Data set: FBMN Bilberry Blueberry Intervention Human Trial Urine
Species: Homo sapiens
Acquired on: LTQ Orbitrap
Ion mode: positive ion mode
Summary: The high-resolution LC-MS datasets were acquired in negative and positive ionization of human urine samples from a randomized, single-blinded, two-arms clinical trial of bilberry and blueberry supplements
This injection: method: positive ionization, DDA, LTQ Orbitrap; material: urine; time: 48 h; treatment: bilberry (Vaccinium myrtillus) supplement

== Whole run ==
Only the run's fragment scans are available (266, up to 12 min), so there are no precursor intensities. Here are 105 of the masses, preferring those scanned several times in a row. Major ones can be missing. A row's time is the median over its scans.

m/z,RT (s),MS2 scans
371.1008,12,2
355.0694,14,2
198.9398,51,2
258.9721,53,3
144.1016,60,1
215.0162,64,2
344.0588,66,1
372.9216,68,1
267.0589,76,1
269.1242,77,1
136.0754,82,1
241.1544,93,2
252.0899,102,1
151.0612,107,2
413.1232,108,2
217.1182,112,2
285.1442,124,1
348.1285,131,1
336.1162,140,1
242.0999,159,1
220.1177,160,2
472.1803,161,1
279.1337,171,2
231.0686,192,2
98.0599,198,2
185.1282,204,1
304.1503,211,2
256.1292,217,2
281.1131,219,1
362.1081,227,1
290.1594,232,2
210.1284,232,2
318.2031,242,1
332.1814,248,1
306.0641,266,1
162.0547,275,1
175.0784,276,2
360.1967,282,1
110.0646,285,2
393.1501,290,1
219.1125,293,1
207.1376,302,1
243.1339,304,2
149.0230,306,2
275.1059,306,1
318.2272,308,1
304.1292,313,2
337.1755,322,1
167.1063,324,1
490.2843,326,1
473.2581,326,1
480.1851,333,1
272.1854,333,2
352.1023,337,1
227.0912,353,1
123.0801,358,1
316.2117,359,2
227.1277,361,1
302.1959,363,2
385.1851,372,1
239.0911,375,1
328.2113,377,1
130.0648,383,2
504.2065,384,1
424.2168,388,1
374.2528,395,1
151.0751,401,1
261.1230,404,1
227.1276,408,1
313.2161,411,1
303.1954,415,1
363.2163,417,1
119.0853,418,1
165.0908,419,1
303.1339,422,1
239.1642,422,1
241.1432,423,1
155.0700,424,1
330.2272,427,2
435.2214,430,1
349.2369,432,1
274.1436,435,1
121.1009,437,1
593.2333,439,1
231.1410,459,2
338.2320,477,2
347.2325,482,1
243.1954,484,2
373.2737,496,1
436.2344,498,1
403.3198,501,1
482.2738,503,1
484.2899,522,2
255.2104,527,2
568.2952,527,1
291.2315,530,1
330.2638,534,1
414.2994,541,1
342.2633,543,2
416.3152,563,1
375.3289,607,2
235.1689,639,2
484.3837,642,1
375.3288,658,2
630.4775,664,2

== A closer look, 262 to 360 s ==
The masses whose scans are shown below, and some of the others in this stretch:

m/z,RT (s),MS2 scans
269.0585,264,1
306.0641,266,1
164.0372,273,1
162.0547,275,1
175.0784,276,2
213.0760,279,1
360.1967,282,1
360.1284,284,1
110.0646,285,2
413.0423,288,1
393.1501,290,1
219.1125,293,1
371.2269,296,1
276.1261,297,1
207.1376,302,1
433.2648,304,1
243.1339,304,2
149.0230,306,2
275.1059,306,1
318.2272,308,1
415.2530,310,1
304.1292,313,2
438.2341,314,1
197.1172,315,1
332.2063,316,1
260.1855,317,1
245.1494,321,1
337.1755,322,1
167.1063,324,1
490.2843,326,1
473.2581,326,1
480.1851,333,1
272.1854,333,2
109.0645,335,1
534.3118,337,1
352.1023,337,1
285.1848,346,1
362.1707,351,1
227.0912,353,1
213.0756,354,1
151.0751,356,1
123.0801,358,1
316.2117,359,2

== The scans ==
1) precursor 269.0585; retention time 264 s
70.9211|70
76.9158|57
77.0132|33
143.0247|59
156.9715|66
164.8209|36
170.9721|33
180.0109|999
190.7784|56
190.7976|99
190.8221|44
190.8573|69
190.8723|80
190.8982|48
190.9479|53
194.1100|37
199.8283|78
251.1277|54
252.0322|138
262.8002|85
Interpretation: C11H13N2O4S+; most likely C11H12N2O4S as [M+H]+. No structure assigned. (p = 0.72).
Peak formulas, by exact mass: 180.0109: C8H6NO2S+ (C3H7NO2 lost) | 252.0322: C11H10NO4S+ (NH3 lost)

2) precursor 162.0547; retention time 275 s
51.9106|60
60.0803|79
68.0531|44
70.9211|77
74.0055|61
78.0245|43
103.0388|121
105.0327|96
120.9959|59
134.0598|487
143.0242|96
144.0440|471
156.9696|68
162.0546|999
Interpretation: C9H8NO2+; most likely C9H7NO2 as [M+H]+. No structure assigned. (p = 0.95).
Peak formulas, by exact mass: 105.0327: C7H5O+ (C2H3NO lost) | 134.0598: C8H8NO+ (CO lost) | 144.0440: C9H6NO+ (H2O lost) | 162.0546: C9H8NO2+ (precursor)
Chance of each structure for C9H7NO2 [M+H]+: Quinoline-4,8-diol, Oc1ccnc2c(O)cccc12 (0.15) | 5H-1,5-benzoxazepin-4-one, O=C1C=COc2ccccc2N1 (0.06) | other (0.79)

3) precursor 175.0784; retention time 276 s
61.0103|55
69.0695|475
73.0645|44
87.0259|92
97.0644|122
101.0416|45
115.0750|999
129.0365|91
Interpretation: Composition C8H15O2S+; not identified further. (p = 0.99).
Peak formulas, by exact mass: 61.0103: C2H5S+ | 69.0695: C5H9+ | 73.0645: C4H9O+ | 87.0259: C4H7S+ (C4H8O2 lost) | 97.0644: C6H9O+ (C2H6OS lost) | 101.0416: C5H9S+ (C3H6O2 lost) | 115.0750: C6H11O2+ (C2H4S lost) | 129.0365: C6H9OS+ (C2H6O lost)

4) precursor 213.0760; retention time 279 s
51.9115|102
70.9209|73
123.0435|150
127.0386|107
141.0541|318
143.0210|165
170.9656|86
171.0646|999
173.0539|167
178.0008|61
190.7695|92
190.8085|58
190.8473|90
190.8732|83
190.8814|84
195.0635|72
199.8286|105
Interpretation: Losses from the precursor: C2H2O to 171.0646. Candidate ion formulas, none certain: C10H13O5+, score 0.62. Top candidate: [M+H]+ of C10H12O5. Under C10H13O5+: fragment formulas: 171.0646 C8H11O4+, 141.0541 C7H9O3+, 127.0386 C6H7O3+, 123.0435 C7H7O2+. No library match.

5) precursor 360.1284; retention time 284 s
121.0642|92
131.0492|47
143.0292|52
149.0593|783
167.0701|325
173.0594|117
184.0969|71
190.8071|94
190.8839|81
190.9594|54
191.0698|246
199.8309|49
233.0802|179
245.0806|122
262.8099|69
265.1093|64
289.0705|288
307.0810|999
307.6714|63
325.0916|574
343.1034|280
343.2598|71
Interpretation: C15H22NO9+; most likely C15H18O9 as [M+NH4]+. No structure assigned. (p = 0.98). Likely class: Organooxygen compounds.
Peak formulas, by exact mass: 121.0642: C8H9O+ | 131.0492: C9H7O+ | 149.0593: C9H9O2+ | 167.0701: C9H11O3+ | 173.0594: C11H9O2+ | 184.0969: C9H14NO3+ | 191.0698: C11H11O3+ | 233.0802: C13H13O4+ | 245.0806: C14H13O4+ | 289.0705: C15H13O6+ | 307.0810: C15H15O7+ (2 H2O + NH3 lost) | 325.0916: C15H17O8+ (H2O + NH3 lost)

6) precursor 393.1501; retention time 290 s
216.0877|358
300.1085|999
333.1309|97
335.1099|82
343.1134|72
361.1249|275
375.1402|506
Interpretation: [M+H]+ of C16H20N6O6; best candidate, uncertain: COC(=O)NC(C(=O)OC)C(O)Cc1c(C)nc2n(C)c3nc[nH]c3c(=O)n12. (p = 0.60).
Peak formulas, by exact mass: 216.0877: C10H10N5O+ | 300.1085: C14H14N5O3+ (C2H7NO3 lost) | 335.1099: C13H15N6O5+ (C3H6O lost) | 343.1134: C15H15N6O4+ | 361.1249: C15H17N6O5+ (CH4O lost) | 375.1402: C16H19N6O5+ (H2O lost)
Chance of each structure for C16H20N6O6 [M+H]+: COC(=O)NC(C(=O)OC)C(O)Cc1c(C)nc2n(C)c3nc[nH]c3c(=O)n12 (0.60) | COC(=O)NC(CC(O)c1c(C)nc2n(C)c3nc[nH]c3c(=O)n12)C(=O)OC (in silico) (0.03) | other (0.37)

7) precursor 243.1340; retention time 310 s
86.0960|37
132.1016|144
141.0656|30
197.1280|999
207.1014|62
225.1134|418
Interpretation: C11H19N2O4+; most likely C11H18N2O4 as [M+H]+. No structure assigned. (p = 0.90). Likely class: Carboxylic acids and derivatives.
Peak formulas, by exact mass: 132.1016: C6H14NO2+ | 197.1280: C10H17N2O2+ (CH2O2 lost)
Chance of each structure for C11H18N2O4 [M+H]+: Pyroglutamylleucine, CC(C)CC(NC(=O)C1CCC(=O)N1)C(=O)O (0.20) | PyroglutamylIsoleucine, CCC(C)C(NC(=O)C1CCC(=O)N1)C(=O)O (0.06) | other (0.74)

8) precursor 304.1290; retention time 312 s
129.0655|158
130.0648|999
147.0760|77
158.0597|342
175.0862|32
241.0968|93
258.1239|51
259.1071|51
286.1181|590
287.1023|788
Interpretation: C15H18N3O4+; most likely C15H17N3O4 as [M+H]+. No structure assigned. (p = 0.99). Likely class: Carboxylic acids and derivatives.
Peak formulas, by exact mass: 129.0655: C5H9N2O2+ | 130.0648: C9H8N+ | 147.0760: C5H11N2O3+ | 158.0597: C10H8NO+ | 241.0968: C14H13N2O2+ (CH5NO2 lost) | 258.1239: C14H16N3O2+ (CH2O2 lost) | 259.1071: C14H15N2O3+ (CH3NO lost) | 286.1181: C15H16N3O3+ (H2O lost) | 287.1023: C15H15N2O4+ (NH3 lost)
Chance of each structure for C15H17N3O4 [M+H]+: indol-3-ylacetylglutamine, NC(=O)CCC(NC(=O)Cc1c[nH]c2ccccc12)C(=O)O (0.38) | NC(=O)CCC(NC(=O)Cc1cc2ccccc2[nH]1)C(=O)O (0.04) | other (0.58)

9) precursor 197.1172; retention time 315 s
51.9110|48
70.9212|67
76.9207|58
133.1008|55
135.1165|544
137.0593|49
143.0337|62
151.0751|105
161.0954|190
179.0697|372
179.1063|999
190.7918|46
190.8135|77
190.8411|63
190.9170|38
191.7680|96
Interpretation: Likely Loliolide, CC1(C)CC(O)CC2(C)OC(=O)C=C12 (C11H16O3, [M+H]+). (p = 0.82). Likely class: Benzofurans.
Peak formulas, by exact mass: 133.1008: C10H13+ (CH2O2 + H2O lost) | 135.1165: C10H15+ (CH2O3 lost) | 137.0593: C8H9O2+ (C3H8O lost) | 151.0751: C9H11O2+ (C2H6O lost) | 161.0954: C11H13O+ (2 H2O lost) | 179.1063: C11H15O2+ (H2O lost)
Chance of each structure for C11H16O3 [M+H]+: Loliolide, CC1(C)CC(O)CC2(C)OC(=O)C=C12 (0.82) | other (0.18)

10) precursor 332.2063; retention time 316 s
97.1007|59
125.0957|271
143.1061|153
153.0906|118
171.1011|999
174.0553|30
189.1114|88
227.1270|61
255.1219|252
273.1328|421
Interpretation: Composition C16H30NO6+; not identified further. (p = 1.00).
Peak formulas, by exact mass: 97.1007: C7H13+ | 125.0957: C8H13O+ | 143.1061: C8H15O2+ | 153.0906: C9H13O2+ | 171.1011: C9H15O3+ | 189.1114: C9H17O4+ | 227.1270: C12H19O4+ | 255.1219: C13H19O5+ | 273.1328: C13H21O6+ (C3H9N lost)

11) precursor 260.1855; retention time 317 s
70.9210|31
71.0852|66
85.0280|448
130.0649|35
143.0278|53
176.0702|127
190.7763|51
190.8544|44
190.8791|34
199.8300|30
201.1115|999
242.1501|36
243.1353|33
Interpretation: Composition C13H26NO4+; not identified further. (p = 1.00).
Peak formulas, by exact mass: 71.0852: C5H11+ | 85.0280: C4H5O2+ | 201.1115: C10H17O4+ (C3H9N lost)

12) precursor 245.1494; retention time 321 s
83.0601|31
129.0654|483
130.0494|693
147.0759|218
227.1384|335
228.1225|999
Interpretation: C11H21N2O4+; most likely C11H20N2O4 as [M+H]+. No structure assigned. (p = 0.99). Likely class: Carboxylic acids and derivatives.
Peak formulas, by exact mass: 129.0654: C5H9N2O2+ | 130.0494: C5H8NO3+ | 147.0759: C5H11N2O3+ (C6H10O lost) | 227.1384: C11H19N2O3+ (H2O lost) | 228.1225: C11H18NO4+ (NH3 lost)
Chance of each structure for C11H20N2O4 [M+H]+: isocaproylglutamine, CC(C)CCC(=O)NC(CCC(N)=O)C(=O)O (0.08) | hexanoylglutamine, CCCCCC(=O)NC(CCC(N)=O)C(=O)O (0.07) | other (0.85)

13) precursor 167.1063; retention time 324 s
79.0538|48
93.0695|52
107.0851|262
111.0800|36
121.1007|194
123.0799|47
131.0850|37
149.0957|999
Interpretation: Composition C10H15O2+; not identified further. (p = 1.00).
Peak formulas, by exact mass: 79.0538: C6H7+ (C4H8O2 lost) | 93.0695: C7H9+ (C3H6O2 lost) | 107.0851: C8H11+ (C2H4O2 lost) | 121.1007: C9H13+ (CH2O2 lost) | 123.0799: C8H11O+ (C2H4O lost) | 149.0957: C10H13O+ (H2O lost)

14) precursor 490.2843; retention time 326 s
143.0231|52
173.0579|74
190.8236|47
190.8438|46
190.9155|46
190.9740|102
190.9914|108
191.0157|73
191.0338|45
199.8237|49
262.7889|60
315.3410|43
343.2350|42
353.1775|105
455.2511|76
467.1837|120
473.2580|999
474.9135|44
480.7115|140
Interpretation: Tentative composition C20H44NO12+. This ion alone may not settle the call. (p = 0.67).
Peak formulas, by exact mass: 191.0338: C10H7O4+ | 473.2580: C20H41O12+ (NH3 lost)

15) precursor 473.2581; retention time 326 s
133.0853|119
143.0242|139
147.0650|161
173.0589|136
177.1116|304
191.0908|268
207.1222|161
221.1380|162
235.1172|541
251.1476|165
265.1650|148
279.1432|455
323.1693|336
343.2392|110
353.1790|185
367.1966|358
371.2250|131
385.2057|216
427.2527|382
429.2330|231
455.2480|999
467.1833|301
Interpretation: Tentative composition C20H41O12+. (p = 0.84).
Peak formulas, by exact mass: 133.0853: C6H13O3+ | 147.0650: C6H11O4+ | 173.0589: C11H9O2+ | 177.1116: C8H17O4+ | 191.0908: C8H15O5+ | 207.1222: C9H19O5+ | 221.1380: C10H21O5+ | 235.1172: C10H19O6+ | 251.1476: C11H23O6+ | 279.1432: C12H23O7+ | 323.1693: C14H27O8+ | 353.1790: C15H29O9+ | 367.1966: C16H31O9+ | 385.2057: C16H33O10+ (C4H8O2 lost) | 427.2527: C19H39O10+ (CH2O2 lost) | 429.2330: C18H37O11+ (C2H4O lost) | 455.2480: C20H39O11+ (H2O lost)

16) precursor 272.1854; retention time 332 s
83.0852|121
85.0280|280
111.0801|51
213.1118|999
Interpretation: Composition C14H26NO4+; not identified further. (p = 1.00). Likely class: Fatty Acyls.
Peak formulas, by exact mass: 83.0852: C6H11+ | 85.0280: C4H5O2+ | 111.0801: C7H11O+ | 213.1118: C11H17O4+ (C3H9N lost)

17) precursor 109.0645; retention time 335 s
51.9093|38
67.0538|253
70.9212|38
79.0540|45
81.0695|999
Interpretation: Composition C7H9O+; not identified further. (p = 1.00).
Peak formulas, by exact mass: 67.0538: C5H7+ (C2H2O lost) | 79.0540: C6H7+ (CH2O lost) | 81.0695: C6H9+ (CO lost)

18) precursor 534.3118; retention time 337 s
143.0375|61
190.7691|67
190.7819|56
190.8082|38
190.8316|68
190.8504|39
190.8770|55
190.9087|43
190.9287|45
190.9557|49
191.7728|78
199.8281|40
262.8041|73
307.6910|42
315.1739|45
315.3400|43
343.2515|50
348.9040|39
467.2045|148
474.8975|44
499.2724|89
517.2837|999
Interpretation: Losses from the precursor: NH3 to 517.2837. Candidate ion formulas, none certain: C35H40N3O2+, score 0.48. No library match.

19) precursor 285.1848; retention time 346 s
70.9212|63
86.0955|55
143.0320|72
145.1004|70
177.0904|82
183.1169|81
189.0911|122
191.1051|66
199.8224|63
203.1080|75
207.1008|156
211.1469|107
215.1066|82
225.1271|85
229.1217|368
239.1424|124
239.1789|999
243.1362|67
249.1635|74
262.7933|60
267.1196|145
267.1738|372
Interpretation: Composition C19H25O2+; not identified further. (p = 0.99).
Peak formulas, by exact mass: 145.1004: C11H13+ | 177.0904: C11H13O2+ | 183.1169: C14H15+ | 189.0911: C12H13O2+ (C7H12 lost) | 211.1469: C16H19+ (C3H6O2 lost) | 215.1066: C14H15O2+ (C5H10 lost) | 225.1271: C16H17O+ (C3H8O lost) | 229.1217: C15H17O2+ (C4H8 lost) | 239.1424: C17H19O+ (C2H6O lost) | 239.1789: C18H23+ (CH2O2 lost) | 249.1635: C19H21+ (2 H2O lost) | 267.1738: C19H23O+ (H2O lost)

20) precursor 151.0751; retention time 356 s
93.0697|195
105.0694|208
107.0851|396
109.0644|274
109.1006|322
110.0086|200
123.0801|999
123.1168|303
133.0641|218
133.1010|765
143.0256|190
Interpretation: Composition C9H11O2+; not identified further. (p = 1.00).
Peak formulas, by exact mass: 93.0697: C7H9+ (C2H2O2 lost) | 105.0694: C8H9+ (CH2O2 lost) | 107.0851: C8H11+ (CO2 lost) | 109.0644: C7H9O+ (C2H2O lost) | 123.0801: C8H11O+ (CO lost) | 133.0641: C9H9O+ (H2O lost)

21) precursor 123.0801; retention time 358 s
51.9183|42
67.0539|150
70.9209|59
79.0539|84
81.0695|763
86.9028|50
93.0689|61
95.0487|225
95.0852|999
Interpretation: Composition C8H11O+; not identified further. (p = 1.00).
Peak formulas, by exact mass: 67.0539: C5H7+ (C3H4O lost) | 79.0539: C6H7+ (C2H4O lost) | 81.0695: C6H9+ (C2H2O lost) | 93.0689: C7H9+ (CH2O lost) | 95.0487: C6H7O+ (C2H4 lost) | 95.0852: C7H11+ (CO lost)

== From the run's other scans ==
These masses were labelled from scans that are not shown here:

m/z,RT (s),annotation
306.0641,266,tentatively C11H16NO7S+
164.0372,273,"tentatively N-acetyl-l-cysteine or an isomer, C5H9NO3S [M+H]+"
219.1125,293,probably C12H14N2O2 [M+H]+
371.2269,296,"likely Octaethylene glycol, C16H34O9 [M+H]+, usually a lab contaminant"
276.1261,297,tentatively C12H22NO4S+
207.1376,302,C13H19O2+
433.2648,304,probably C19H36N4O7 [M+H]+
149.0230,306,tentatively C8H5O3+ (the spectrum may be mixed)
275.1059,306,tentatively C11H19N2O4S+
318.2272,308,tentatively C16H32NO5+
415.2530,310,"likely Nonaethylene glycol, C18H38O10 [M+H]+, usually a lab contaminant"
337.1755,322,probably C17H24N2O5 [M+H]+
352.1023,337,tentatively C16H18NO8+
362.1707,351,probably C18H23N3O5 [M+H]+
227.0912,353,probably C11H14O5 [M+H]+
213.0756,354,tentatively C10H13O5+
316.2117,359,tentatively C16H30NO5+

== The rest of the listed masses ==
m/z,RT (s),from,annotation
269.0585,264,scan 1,probably C11H12N2O4S [M+H]+
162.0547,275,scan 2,probably C9H7NO2 [M+H]+
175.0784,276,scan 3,C8H15O2S+
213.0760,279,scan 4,unassigned
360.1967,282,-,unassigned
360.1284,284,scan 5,probably C15H18O9 [M+NH4]+
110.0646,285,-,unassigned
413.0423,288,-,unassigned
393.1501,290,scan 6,"tentatively COC(=O)NC(C(=O)OC)C(O)Cc1c(C)nc2n(C)c3nc[nH]c3c(=O)n12, C16H20N6O6 [M+H]+"
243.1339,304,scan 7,probably C11H18N2O4 [M+H]+
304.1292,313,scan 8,probably C15H17N3O4 [M+H]+
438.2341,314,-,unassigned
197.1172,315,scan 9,"likely Loliolide, C11H16O3 [M+H]+"
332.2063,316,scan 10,C16H30NO6+
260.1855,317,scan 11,C13H26NO4+
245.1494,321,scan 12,probably C11H20N2O4 [M+H]+
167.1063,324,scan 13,C10H15O2+
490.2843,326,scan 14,tentatively C20H44NO12+
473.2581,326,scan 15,tentatively C20H41O12+
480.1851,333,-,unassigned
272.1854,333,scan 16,C14H26NO4+
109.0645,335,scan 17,C7H9O+
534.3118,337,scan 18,unassigned
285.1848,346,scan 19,C19H25O2+
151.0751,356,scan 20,C9H11O2+
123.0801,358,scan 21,C8H11O+